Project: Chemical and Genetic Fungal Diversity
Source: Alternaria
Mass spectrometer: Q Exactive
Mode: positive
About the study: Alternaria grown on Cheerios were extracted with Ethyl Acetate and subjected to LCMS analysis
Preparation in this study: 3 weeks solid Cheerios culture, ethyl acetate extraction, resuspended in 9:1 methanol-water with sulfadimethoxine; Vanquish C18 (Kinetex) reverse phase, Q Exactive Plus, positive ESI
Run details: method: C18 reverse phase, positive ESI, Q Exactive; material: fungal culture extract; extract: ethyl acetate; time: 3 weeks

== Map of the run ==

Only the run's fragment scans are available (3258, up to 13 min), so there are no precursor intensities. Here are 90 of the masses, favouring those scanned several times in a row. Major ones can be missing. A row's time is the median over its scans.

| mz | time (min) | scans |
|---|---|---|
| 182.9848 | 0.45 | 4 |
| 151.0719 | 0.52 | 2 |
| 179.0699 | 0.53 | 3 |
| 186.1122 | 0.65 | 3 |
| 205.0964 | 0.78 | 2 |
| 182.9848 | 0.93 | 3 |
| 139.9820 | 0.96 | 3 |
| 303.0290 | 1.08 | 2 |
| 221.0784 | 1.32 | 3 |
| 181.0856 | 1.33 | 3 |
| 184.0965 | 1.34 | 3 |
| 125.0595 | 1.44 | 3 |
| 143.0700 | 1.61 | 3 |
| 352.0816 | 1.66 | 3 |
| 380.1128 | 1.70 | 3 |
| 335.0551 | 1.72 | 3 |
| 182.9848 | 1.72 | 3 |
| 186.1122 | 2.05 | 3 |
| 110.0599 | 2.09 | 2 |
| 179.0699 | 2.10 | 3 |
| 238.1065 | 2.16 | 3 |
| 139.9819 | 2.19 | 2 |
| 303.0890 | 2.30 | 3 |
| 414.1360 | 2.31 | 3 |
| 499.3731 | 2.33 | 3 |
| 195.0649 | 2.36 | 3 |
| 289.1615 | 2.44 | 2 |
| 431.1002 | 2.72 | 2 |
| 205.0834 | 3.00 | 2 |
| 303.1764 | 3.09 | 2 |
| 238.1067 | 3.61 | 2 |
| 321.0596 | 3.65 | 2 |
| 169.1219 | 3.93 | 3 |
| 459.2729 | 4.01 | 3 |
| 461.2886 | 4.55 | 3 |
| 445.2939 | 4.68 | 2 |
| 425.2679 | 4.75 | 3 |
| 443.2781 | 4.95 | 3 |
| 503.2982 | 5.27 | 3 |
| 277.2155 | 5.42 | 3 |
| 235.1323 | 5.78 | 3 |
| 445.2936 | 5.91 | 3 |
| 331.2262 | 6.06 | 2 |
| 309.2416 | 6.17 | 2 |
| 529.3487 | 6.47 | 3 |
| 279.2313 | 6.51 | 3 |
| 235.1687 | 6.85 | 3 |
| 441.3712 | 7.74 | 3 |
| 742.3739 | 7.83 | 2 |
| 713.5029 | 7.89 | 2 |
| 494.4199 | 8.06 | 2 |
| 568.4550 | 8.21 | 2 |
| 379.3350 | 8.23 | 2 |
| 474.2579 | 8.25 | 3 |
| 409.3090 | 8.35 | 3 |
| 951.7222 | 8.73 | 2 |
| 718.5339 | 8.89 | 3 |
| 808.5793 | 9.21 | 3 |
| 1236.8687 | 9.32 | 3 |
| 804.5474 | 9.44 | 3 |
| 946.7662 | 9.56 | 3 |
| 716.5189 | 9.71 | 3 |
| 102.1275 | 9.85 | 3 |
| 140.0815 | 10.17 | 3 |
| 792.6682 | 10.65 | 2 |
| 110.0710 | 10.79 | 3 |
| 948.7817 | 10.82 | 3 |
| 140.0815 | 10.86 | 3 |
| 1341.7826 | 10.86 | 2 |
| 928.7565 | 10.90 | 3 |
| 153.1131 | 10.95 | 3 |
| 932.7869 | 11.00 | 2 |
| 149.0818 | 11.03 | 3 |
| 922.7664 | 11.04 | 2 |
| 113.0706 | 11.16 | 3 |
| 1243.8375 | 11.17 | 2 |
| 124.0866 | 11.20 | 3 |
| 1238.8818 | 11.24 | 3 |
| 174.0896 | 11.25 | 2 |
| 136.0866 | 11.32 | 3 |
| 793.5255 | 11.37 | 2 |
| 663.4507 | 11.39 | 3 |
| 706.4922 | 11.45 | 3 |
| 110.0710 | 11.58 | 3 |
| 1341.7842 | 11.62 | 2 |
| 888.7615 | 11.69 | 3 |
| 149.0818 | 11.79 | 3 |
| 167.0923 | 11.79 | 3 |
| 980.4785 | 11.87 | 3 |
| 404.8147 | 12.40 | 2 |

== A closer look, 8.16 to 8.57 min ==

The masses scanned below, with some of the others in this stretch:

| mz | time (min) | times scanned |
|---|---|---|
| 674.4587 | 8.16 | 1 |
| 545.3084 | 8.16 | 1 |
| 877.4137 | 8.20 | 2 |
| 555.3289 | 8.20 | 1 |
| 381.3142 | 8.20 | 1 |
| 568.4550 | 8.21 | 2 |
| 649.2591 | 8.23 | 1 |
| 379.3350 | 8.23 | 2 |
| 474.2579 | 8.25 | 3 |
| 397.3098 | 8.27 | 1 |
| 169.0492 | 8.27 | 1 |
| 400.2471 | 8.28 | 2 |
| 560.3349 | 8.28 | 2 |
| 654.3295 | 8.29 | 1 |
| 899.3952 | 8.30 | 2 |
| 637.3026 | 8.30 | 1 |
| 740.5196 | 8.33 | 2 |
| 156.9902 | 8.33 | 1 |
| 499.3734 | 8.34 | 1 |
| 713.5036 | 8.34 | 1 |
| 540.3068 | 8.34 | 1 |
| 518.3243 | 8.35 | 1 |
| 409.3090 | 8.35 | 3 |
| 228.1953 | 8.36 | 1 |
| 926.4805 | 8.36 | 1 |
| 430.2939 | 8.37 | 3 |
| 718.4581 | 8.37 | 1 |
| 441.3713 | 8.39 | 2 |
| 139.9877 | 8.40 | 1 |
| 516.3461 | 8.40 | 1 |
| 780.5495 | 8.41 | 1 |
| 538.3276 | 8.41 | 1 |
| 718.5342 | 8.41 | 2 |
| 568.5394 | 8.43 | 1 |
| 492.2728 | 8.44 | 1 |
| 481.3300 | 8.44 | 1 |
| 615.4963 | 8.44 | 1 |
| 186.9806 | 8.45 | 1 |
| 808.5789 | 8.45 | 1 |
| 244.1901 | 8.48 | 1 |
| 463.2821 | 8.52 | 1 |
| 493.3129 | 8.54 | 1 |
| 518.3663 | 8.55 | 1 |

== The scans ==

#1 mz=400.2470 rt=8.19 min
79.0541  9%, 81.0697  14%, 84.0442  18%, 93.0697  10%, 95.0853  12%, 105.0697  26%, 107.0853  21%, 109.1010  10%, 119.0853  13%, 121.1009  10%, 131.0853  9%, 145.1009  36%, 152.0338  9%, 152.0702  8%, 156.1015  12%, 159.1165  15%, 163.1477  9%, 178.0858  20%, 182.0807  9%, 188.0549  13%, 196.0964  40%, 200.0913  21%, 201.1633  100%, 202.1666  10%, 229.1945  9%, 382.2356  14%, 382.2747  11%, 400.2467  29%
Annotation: Formula C24H33NO4, ion [M+H]+. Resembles Altersetin (C1CC2C(C=CC(C=CC=CC)C2(C)C(O)=C2C(=O)C(C(C)O)N=C2O)CC1C) but not peak for peak; possibly an isomer. The spectrum does not separate it from CC=CC=CC1C=CC2CC(C)CCC2C1(C)C(=O)c1c(O)[nH]c(C(C)O)c1O.
Peak formulas, by exact mass:
  79.0541: C6H7+
  81.0697: C6H9+
  84.0442: C4H6NO+
  93.0697: C7H9+
  95.0853: C7H11+
  105.0697: C8H9+
  107.0853: C8H11+
  109.1010: C8H13+
  119.0853: C9H11+
  121.1009: C9H13+
  131.0853: C10H11+
  145.1009: C11H13+
  152.0338: C7H6NO3+
  152.0702: C8H10NO2+
  159.1165: C12H15+
  163.1477: C12H19+
  178.0858: C10H12NO2+
  182.0807: C9H12NO3+
  196.0964: C10H14NO3+
  201.1633: C15H21+
  382.2356: C24H32NO3+ (H2O lost)
  400.2467: precursor

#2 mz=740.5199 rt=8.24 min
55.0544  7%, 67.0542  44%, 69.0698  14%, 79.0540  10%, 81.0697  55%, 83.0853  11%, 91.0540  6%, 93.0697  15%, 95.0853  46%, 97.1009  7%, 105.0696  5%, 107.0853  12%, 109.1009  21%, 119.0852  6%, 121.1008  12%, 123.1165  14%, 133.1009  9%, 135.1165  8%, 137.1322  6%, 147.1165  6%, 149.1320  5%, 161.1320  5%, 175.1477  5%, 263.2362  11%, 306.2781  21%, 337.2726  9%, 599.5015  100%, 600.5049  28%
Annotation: [M+H]+ of PE 36:4, C41H74NO8P (rule-based lipid annotation). Only the total of carbons and double bonds is known.
Peak formulas, by exact mass:
  55.0544: C4H7+
  67.0542: C5H7+
  69.0698: C5H9+
  79.0540: C6H7+
  81.0697: C6H9+
  83.0853: C6H11+
  91.0540: C7H7+
  93.0697: C7H9+
  95.0853: C7H11+
  97.1009: C7H13+
  105.0696: C8H9+
  107.0853: C8H11+
  109.1009: C8H13+
  119.0852: C9H11+
  121.1008: C9H13+
  123.1165: C9H15+
  133.1009: C10H13+
  135.1165: C10H15+
  137.1322: C10H17+
  147.1165: C11H15+
  149.1320: C11H17+
  161.1320: C12H17+
  175.1477: C13H19+
  263.2362: C18H31O+
  306.2781: C20H36NO+
  337.2726: C21H37O3+
  599.5015: C39H67O4+

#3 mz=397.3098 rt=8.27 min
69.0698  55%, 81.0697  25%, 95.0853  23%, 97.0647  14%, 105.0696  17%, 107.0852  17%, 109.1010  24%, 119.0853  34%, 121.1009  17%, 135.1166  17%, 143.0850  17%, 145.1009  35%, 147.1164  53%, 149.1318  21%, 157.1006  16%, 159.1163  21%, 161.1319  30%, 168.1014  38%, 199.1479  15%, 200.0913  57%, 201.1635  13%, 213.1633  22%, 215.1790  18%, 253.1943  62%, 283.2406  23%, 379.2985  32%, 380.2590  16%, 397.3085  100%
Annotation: Composition C27H41O2+; not identified further.
Structure candidates, most likely first:
  diosgenin, CC1CCC2(OC1)OC1CC3C4CC=C5CC(O)CCC5(C)C4CCC3(C)C1C2C as [M+H-H2O]+ (0.09)
  CC1CCC2(OC1)OC1CC3C4CC=C5CC=CCC5(C)C4CCC3(C)C1C2C as [M+H]+ (in silico) (0.03)
  Pseudodiosgenin, CC1=C(CCC(C)CO)OC2CC3C4CC=C5CC(O)CCC5(C)C4CCC3(C)C12 as [M+H-H2O]+ (0.03)
  something else (0.85)
Peak formulas, by exact mass:
  69.0698: C5H9+
  81.0697: C6H9+
  95.0853: C7H11+
  97.0647: C6H9O+
  105.0696: C8H9+
  107.0852: C8H11+
  109.1010: C8H13+
  119.0853: C9H11+
  121.1009: C9H13+
  135.1166: C10H15+
  143.0850: C11H11+
  145.1009: C11H13+
  147.1164: C11H15+
  149.1318: C11H17+
  157.1006: C12H13+
  159.1163: C12H15+
  161.1319: C12H17+
  199.1479: C15H19+
  201.1635: C15H21+
  213.1633: C16H21+
  215.1790: C16H23+
  253.1943: C19H25+
  283.2406: C21H31+
  379.2985: C27H39O+ (H2O lost)
  397.3085: precursor

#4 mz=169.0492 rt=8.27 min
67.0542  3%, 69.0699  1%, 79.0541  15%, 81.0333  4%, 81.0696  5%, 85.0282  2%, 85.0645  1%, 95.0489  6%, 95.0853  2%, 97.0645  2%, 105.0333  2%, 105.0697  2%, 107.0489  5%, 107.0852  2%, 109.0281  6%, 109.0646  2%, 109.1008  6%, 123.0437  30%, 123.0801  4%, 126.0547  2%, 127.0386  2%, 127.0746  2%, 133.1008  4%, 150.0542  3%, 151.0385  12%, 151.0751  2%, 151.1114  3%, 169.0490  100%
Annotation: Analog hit: 2-(hydroxymethyl)benzoic acid | O=C(O)c1ccccc1CO | [M+H]+ | delta +15.9949 | +O. Likely C8H8O4, observed as [M+H]+. The link is tentative.
Peak formulas, by exact mass:
  67.0542: C5H7+
  69.0699: C5H9+ (C3O4 lost)
  79.0541: C6H7+ (C2H2O4 lost)
  81.0333: C5H5O+ (C3H4O3 lost)
  81.0696: C6H9+ (C2O4 lost)
  85.0282: C4H5O2+ (C4H4O2 lost)
  85.0645: C5H9O+ (C3O3 lost)
  95.0489: C6H7O+ (C2H2O3 lost)
  97.0645: C6H9O+ (C2O3 lost)
  107.0489: C7H7O+ (CH2O3 lost)
  109.0281: C6H5O2+ (C2H4O2 lost)
  123.0437: C7H7O2+ (CH2O2 lost)
  127.0386: C6H7O3+ (C2H2O lost)
  151.0385: C8H7O3+ (H2O lost)
  169.0490: precursor

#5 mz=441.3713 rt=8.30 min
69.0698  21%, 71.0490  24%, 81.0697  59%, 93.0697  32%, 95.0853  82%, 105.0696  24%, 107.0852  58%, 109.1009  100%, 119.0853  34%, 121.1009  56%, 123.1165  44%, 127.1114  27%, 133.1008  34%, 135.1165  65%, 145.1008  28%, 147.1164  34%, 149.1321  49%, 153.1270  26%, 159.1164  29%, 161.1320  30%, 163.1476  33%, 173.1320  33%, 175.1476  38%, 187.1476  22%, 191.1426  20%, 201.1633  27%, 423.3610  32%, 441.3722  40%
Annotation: Composition C30H49O2+; not identified further.
Peak formulas, by exact mass:
  69.0698: C5H9+
  71.0490: C4H7O+
  81.0697: C6H9+
  93.0697: C7H9+
  95.0853: C7H11+
  105.0696: C8H9+
  107.0852: C8H11+
  109.1009: C8H13+
  119.0853: C9H11+
  121.1009: C9H13+
  123.1165: C9H15+
  127.1114: C8H15O+
  133.1008: C10H13+
  135.1165: C10H15+
  145.1008: C11H13+
  147.1164: C11H15+
  149.1321: C11H17+
  153.1270: C10H17O+
  159.1164: C12H15+
  161.1320: C12H17+
  163.1476: C12H19+
  173.1320: C13H17+
  175.1476: C13H19+
  187.1476: C14H19+
  191.1426: C13H19O+
  201.1633: C15H21+
  423.3610: C30H47O+ (H2O lost)
  441.3722: precursor

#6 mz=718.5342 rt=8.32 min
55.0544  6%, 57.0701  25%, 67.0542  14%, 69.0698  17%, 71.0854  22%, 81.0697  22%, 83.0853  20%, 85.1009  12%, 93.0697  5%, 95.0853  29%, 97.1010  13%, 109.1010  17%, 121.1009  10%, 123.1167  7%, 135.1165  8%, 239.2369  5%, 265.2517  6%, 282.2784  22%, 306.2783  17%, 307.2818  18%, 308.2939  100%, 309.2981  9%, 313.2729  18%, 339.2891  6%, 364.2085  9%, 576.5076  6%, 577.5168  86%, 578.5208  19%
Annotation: [M+H]+ of PE 34:1, C39H76NO8P (rule-based lipid annotation).
Peak formulas, by exact mass:
  55.0544: C4H7+
  57.0701: C4H9+
  67.0542: C5H7+
  69.0698: C5H9+
  71.0854: C5H11+
  81.0697: C6H9+
  83.0853: C6H11+
  85.1009: C6H13+
  93.0697: C7H9+
  95.0853: C7H11+
  97.1010: C7H13+
  109.1010: C8H13+
  121.1009: C9H13+
  123.1167: C9H15+
  135.1165: C10H15+
  239.2369: C16H31O+
  265.2517: C18H33O+
  282.2784: C18H36NO+
  306.2783: C20H36NO+
  308.2939: C20H38NO+
  313.2729: C19H37O3+
  339.2891: C21H39O3+
  577.5168: C37H69O4+

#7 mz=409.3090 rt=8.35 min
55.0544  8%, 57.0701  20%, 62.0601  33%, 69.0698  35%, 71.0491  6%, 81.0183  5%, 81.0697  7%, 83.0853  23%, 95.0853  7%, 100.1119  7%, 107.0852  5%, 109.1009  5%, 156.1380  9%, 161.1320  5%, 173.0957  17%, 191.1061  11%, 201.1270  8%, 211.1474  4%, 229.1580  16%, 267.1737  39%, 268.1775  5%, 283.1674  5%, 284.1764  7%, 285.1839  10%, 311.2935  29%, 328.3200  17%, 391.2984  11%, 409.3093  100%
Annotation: Composition C28H41O2+; not identified further.
Peak formulas, by exact mass:
  55.0544: C4H7+
  57.0701: C4H9+
  69.0698: C5H9+
  71.0491: C4H7O+
  81.0697: C6H9+
  83.0853: C6H11+
  95.0853: C7H11+
  107.0852: C8H11+
  109.1009: C8H13+
  161.1320: C12H17+
  173.0957: C12H13O+
  191.1061: C12H15O2+
  201.1270: C14H17O+
  211.1474: C16H19+
  229.1580: C16H21O+
  267.1737: C19H23O+
  284.1764: C19H24O2+•
  285.1839: C19H25O2+
  391.2984: C28H39O+ (H2O lost)
  409.3093: precursor

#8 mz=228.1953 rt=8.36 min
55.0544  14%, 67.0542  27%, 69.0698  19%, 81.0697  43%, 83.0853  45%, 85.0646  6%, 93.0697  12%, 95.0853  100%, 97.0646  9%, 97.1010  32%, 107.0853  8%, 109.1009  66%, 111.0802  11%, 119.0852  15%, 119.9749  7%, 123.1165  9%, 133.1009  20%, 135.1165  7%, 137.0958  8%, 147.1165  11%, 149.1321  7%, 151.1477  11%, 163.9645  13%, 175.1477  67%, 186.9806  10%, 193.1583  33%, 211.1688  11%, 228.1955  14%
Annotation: Composition C13H26NO2+; not identified further.
Peak formulas, by exact mass:
  55.0544: C4H7+
  67.0542: C5H7+
  69.0698: C5H9+
  81.0697: C6H9+
  83.0853: C6H11+
  85.0646: C5H9O+
  93.0697: C7H9+
  95.0853: C7H11+
  97.0646: C6H9O+
  97.1010: C7H13+
  107.0853: C8H11+
  109.1009: C8H13+
  111.0802: C7H11O+
  119.0852: C9H11+
  123.1165: C9H15+
  133.1009: C10H13+
  135.1165: C10H15+
  147.1165: C11H15+
  149.1321: C11H17+
  151.1477: C11H19+ (C2H7NO2 lost)
  175.1477: C13H19+ (2 H2O + NH3 lost)
  193.1583: C13H21O+ (H2O + NH3 lost)
  211.1688: C13H23O2+ (NH3 lost)
  228.1955: precursor

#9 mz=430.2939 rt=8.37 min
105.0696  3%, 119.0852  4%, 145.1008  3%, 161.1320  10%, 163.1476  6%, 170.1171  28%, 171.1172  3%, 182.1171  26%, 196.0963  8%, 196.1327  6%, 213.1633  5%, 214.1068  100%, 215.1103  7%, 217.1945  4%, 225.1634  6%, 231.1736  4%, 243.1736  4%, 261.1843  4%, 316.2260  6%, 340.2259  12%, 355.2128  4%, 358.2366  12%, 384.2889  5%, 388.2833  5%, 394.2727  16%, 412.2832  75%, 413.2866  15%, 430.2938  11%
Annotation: Level 2: C26H39NO4 | [M+H]+ | CCC(C)c1c(O)c(C(=O)C2C3C(C)CC(C)CC3C=CC2C2(C)OC2C)c(O)n1C.
Peak formulas, by exact mass:
  105.0696: C8H9+
  119.0852: C9H11+
  145.1008: C11H13+
  161.1320: C12H17+
  163.1476: C12H19+
  170.1171: C9H16NO2+
  171.1172: C13H15+
  182.1171: C10H16NO2+
  196.0963: C10H14NO3+
  196.1327: C11H18NO2+
  213.1633: C16H21+
  214.1068: C10H16NO4+
  217.1945: C16H25+
  225.1634: C17H21+
  231.1736: C16H23O+
  243.1736: C17H23O+
  261.1843: C17H25O2+
  316.2260: C20H30NO2+
  340.2259: C22H30NO2+ (C4H10O2 lost)
  358.2366: C22H32NO3+ (C4H8O lost)
  384.2889: C25H38NO2+ (CH2O2 lost)
  388.2833: C24H38NO3+ (C2H2O lost)
  394.2727: C26H36NO2+ (2 H2O lost)
  412.2832: C26H38NO3+ (H2O lost)
  430.2938: precursor

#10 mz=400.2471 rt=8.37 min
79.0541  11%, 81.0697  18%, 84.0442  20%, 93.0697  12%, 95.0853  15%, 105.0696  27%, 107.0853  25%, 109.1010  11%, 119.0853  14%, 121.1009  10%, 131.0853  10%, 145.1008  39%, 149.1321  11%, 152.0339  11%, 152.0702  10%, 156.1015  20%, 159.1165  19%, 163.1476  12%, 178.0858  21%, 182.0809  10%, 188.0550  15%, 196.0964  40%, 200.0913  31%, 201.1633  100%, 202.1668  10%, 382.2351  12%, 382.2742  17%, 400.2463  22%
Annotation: Ion C24H34NO4+, likely [M+H]+ of C24H33NO4; structure open.
Structure candidates for C24H33NO4 [M+H]+, most likely first:
  CC=CC=CC1C=CC2CC(C)CCC2C1(C)C(=O)C1C(=O)NC(C(C)O)C1=O (0.17)
  CC=CC=CC1C=CC2CC(C)CCC2C1(C)C(=O)C1=C(O)C(CO)N(C)C1=O (in silico) (0.07)
  something else (0.76)
Peak formulas, by exact mass:
  79.0541: C6H7+
  81.0697: C6H9+
  84.0442: C4H6NO+
  93.0697: C7H9+
  95.0853: C7H11+
  105.0696: C8H9+
  107.0853: C8H11+
  109.1010: C8H13+
  119.0853: C9H11+
  121.1009: C9H13+
  131.0853: C10H11+
  145.1008: C11H13+
  149.1321: C11H17+
  152.0339: C7H6NO3+
  152.0702: C8H10NO2+
  156.1015: C8H14NO2+
  159.1165: C12H15+
  163.1476: C12H19+
  178.0858: C10H12NO2+
  182.0809: C9H12NO3+
  196.0964: C10H14NO3+
  200.0913: C9H14NO4+
  201.1633: C15H21+
  400.2463: precursor

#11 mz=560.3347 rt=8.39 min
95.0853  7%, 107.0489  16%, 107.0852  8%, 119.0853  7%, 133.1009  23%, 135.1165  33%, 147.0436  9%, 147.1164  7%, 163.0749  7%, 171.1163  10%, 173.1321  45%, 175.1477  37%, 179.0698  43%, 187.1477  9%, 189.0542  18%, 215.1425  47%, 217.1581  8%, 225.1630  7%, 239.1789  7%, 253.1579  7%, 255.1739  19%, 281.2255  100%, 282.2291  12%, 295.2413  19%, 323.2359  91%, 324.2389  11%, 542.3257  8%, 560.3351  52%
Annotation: Ion formula probably C35H46NO5+. This scan alone may not settle the call.
Peak formulas, by exact mass:
  95.0853: C7H11+
  107.0489: C7H7O+
  107.0852: C8H11+
  119.0853: C9H11+
  133.1009: C10H13+
  135.1165: C10H15+
  147.0436: C9H7O2+
  147.1164: C11H15+
  163.0749: C10H11O2+
  171.1163: C13H15+
  173.1321: C13H17+
  175.1477: C13H19+
  179.0698: C10H11O3+
  187.1477: C14H19+
  189.0542: C11H9O3+
  215.1425: C15H19O+
  217.1581: C15H21O+
  225.1630: C17H21+
  239.1789: C18H23+
  253.1579: C18H21O+
  255.1739: C18H23O+
  281.2255: C21H29+
  295.2413: C22H31+
  323.2359: C23H31O+
  542.3257: C35H44NO4+ (H2O lost)
  560.3351: precursor

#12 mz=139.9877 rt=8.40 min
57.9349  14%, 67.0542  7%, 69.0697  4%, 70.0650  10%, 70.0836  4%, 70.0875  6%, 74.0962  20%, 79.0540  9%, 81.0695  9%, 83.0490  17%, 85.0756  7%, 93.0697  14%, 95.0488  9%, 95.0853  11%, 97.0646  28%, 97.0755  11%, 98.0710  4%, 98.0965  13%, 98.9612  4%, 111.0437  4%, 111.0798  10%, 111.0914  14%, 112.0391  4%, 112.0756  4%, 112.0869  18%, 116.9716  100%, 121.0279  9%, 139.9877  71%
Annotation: Formula: undetermined. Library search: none.

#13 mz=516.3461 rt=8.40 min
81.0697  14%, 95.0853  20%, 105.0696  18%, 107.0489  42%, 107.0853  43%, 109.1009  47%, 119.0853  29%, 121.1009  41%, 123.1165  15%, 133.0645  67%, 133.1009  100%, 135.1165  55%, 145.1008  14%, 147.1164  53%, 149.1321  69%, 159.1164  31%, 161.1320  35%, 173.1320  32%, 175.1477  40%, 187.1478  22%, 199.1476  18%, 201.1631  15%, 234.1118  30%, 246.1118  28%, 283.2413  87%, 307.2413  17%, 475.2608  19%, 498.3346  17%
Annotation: Precursor loses H2O to 498.3346. Candidate ion formulas, none certain: C34H46NO3+ 0.89. Assuming C34H46NO3+: fragments: 498.3346 C34H44NO2+, 307.2413 C23H31+, 283.2413 C21H31+, 246.1118 C14H16NO3+, 234.1118 C13H16NO3+, 201.1631 C15H21+, 199.1476 C15H19+, 187.1478 C14H19+, 175.1477 C13H19+, 173.1320 C13H17+, 161.1320 C12H17+, 159.1164 C12H15+, 149.1321 C11H17+, 147.1164 C11H15+, 145.1008 C11H13+, 135.1165 C10H15+, 133.1009 C10H13+, 133.0645 C9H9O+, 123.1165 C9H15+, 121.1009 C9H13+, 119.0853 C9H11+, 109.1009 C8H13+, 107.0853 C8H11+, 107.0489 C7H7O+, 105.0696 C8H9+, 95.0853 C7H11+, 81.0697 C6H9+. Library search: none.

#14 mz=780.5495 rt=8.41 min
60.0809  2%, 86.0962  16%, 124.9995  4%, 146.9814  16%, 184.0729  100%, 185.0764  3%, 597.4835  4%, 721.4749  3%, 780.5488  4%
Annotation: Probably PC 36:5, C44H78NO8P, as [M+H]+.
Peak formulas, by exact mass:
  86.0962: C5H12N+
  124.9995: C2H6O4P+
  184.0729: C5H15NO4P+
  597.4835: C32H70O7P+
  780.5488: precursor

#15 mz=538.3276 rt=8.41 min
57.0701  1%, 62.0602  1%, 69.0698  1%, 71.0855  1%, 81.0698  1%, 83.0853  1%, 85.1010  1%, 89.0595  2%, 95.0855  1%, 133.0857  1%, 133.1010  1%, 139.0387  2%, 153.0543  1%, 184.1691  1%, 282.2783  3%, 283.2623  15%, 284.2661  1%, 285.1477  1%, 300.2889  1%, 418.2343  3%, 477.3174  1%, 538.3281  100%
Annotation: Candidate ion formulas, none certain: C29H49NO6P+ 0.65. Assuming C29H49NO6P+: assigned product ions: 418.2343 C20H37NO6P+, 300.2889 C18H38NO2+, 285.1477 C18H21O3+, 283.2623 C18H35O2+, 282.2783 C18H36NO+, 184.1691 C11H22NO+, 153.0543 C8H9O3+, 139.0387 C7H7O3+, 71.0855 C5H11+, 69.0698 C5H9+, 62.0602 C2H8NO+, 57.0701 C4H9+. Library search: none.

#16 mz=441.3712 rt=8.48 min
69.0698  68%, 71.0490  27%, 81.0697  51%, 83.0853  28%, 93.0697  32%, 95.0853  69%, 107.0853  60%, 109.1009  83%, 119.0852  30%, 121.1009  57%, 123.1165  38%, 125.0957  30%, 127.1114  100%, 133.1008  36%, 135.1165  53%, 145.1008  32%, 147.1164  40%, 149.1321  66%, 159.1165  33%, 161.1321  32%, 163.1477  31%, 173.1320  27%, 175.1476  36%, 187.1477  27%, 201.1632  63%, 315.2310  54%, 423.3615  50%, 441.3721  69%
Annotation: Composition C30H49O2+; not identified further.
Peak formulas, by exact mass:
  69.0698: C5H9+
  71.0490: C4H7O+
  81.0697: C6H9+
  83.0853: C6H11+
  93.0697: C7H9+
  95.0853: C7H11+
  107.0853: C8H11+
  109.1009: C8H13+
  119.0852: C9H11+
  121.1009: C9H13+
  123.1165: C9H15+
  125.0957: C8H13O+
  127.1114: C8H15O+
  133.1008: C10H13+
  135.1165: C10H15+
  145.1008: C11H13+
  147.1164: C11H15+
  149.1321: C11H17+
  159.1165: C12H15+
  161.1321: C12H17+
  163.1477: C12H19+
  173.1320: C13H17+
  175.1476: C13H19+
  187.1477: C14H19+
  201.1632: C15H21+
  315.2310: C21H31O2+
  423.3615: C30H47O+ (H2O lost)
  441.3721: precursor

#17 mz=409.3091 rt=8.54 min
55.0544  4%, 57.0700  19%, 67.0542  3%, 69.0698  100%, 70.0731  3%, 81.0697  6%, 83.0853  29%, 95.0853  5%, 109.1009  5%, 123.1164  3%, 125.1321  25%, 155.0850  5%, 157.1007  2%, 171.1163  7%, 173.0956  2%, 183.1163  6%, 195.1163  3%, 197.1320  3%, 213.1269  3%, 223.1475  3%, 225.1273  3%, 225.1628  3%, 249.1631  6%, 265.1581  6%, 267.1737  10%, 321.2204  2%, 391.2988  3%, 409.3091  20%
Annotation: Composition C28H41O2+; not identified further.
Structure candidates for C28H40O2 [M+H]+, most likely first:
  Tricholimbrin C, Cc1c2c(cc3c1CCC1(C)C3C(=O)CC1C(C)C=CC(C)C(C)C)CCC(O)C2 (0.08)
  Citreoanthrasteroide A, Cc1c2c(cc3c1C(=O)CC1(C)C3CCC1C(C)C=CC(C)C(C)C)CCC(O)C2 (0.03)
  something else (0.89)
Peak formulas, by exact mass:
  57.0700: C4H9+
  69.0698: C5H9+
  81.0697: C6H9+
  83.0853: C6H11+
  95.0853: C7H11+
  109.1009: C8H13+
  125.1321: C9H17+
  155.0850: C12H11+
  171.1163: C13H15+
  183.1163: C14H15+
  249.1631: C19H21+
  265.1581: C19H21O+
  267.1737: C19H23O+
  409.3091: precursor

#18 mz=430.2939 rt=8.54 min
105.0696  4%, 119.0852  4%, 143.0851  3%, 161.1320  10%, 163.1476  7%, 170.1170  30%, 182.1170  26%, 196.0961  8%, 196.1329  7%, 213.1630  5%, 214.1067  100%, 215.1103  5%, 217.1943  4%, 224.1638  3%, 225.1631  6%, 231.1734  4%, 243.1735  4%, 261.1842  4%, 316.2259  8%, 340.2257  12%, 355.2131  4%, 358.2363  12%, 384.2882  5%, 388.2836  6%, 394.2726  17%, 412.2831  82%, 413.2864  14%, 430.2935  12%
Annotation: [M+H]+ of C26H39NO4; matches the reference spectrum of C1(C)OC1(C)C1C=CC2CC(C)CC(C)C2C1C(=O)c1c(O)c(C(C)CC)n(C)c1O. Regioisomers cannot be ruled out by MS2.
Peak formulas, by exact mass:
  105.0696: C8H9+
  119.0852: C9H11+
  143.0851: C11H11+
  161.1320: C12H17+
  163.1476: C12H19+
  170.1170: C9H16NO2+
  182.1170: C10H16NO2+
  196.0961: C10H14NO3+
  196.1329: C11H18NO2+
  213.1630: C16H21+
  214.1067: C10H16NO4+
  217.1943: C16H25+
  224.1638: C13H22NO2+
  225.1631: C17H21+
  231.1734: C16H23O+
  243.1735: C17H23O+
  261.1842: C17H25O2+
  316.2259: C20H30NO2+
  340.2257: C22H30NO2+ (C4H10O2 lost)
  358.2363: C22H32NO3+ (C4H8O lost)
  384.2882: C25H38NO2+ (CH2O2 lost)
  388.2836: C24H38NO3+ (C2H2O lost)
  394.2726: C26H36NO2+ (2 H2O lost)
  412.2831: C26H38NO3+ (H2O lost)
  430.2935: precursor

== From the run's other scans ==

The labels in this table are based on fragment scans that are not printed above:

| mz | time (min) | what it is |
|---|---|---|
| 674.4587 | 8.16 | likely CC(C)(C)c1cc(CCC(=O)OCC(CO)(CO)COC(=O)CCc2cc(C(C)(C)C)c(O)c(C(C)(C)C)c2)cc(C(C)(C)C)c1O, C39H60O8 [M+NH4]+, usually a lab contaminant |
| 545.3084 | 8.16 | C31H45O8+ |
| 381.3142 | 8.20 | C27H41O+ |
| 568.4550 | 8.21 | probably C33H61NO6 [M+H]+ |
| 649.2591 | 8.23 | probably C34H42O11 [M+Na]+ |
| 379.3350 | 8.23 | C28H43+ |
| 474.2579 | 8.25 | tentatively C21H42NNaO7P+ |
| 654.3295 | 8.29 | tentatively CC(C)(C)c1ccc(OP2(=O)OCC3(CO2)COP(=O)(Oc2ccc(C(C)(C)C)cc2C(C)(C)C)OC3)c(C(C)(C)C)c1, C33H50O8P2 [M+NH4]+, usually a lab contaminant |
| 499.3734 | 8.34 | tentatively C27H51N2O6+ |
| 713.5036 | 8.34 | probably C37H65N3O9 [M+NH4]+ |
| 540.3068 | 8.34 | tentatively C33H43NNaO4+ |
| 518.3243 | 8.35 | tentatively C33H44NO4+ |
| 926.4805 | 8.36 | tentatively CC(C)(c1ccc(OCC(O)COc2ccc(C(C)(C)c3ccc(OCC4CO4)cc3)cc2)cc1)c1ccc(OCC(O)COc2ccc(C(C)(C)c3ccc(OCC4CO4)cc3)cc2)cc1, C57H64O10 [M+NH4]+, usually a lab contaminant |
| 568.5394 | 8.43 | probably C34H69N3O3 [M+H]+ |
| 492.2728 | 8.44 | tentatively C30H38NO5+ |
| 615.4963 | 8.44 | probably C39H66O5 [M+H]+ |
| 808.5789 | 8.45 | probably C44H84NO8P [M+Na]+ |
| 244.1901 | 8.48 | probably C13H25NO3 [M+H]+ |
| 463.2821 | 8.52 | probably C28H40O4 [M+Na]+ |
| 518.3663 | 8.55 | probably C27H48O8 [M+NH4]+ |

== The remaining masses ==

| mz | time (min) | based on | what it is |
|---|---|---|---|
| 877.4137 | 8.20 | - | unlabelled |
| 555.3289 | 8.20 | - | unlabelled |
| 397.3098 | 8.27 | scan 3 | C27H41O2+ |
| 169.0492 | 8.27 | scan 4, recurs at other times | probably C8H8O4 [M+H]+ (perhaps background, or a peak's tail) |
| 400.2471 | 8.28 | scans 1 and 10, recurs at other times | tentatively Altersetin or an isomer, C24H33NO4 [M+H]+ (perhaps background, or a peak's tail) |
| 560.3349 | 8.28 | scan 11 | tentatively C35H46NO5+ |
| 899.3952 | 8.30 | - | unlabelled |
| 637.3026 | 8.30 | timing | probably [M+H]+ of the molecule that gives 654.3295 (C33H50O8P2), usually a lab contaminant |
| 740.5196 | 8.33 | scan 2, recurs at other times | PE 36:4, C41H74NO8P [M+H]+ (perhaps background, or a peak's tail) |
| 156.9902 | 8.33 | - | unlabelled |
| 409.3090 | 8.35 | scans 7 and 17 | C28H41O2+ |
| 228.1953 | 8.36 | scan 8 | C13H26NO2+ |
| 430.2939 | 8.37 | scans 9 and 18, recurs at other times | putatively CCC(C)c1c(O)c(C(=O)C2C3C(C)CC(C)CC3C=CC2C2(C)OC2C)c(O)n1C, C26H39NO4 [M+H]+ (perhaps background, or a peak's tail) |
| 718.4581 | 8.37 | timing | probably [M+Na]+ of the molecule that gives 713.5036 (C37H65N3O9) |
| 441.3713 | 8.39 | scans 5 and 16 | C30H49O2+ |
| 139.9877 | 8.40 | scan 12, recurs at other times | unlabelled (perhaps background, or a peak's tail) |
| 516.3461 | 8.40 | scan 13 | unlabelled |
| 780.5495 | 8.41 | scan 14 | likely PC 36:5, C44H78NO8P [M+H]+ |
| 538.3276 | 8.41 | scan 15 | unlabelled |
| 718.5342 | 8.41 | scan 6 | PE 34:1, C39H76NO8P [M+H]+ |
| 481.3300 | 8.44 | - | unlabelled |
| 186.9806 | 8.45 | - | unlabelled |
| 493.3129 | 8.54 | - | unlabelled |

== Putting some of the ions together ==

- At 8.29 min, 2 masses probably come from one molecule, tentatively CC(C)(C)c1ccc(OP2(=O)OCC3(CO2)COP(=O)(Oc2ccc(C(C)(C)C)cc2C(C)(C)C)OC3)c(C(C)(C)C)c1 (C33H50O8P2), usually a lab contaminant: 654.3295 [M+NH4]+ and 637.3026 [M+H]+.
- At 8.34 min, 2 masses probably come from one molecule, C37H65N3O9: 713.5036 [M+NH4]+ and 718.4581 [M+Na]+.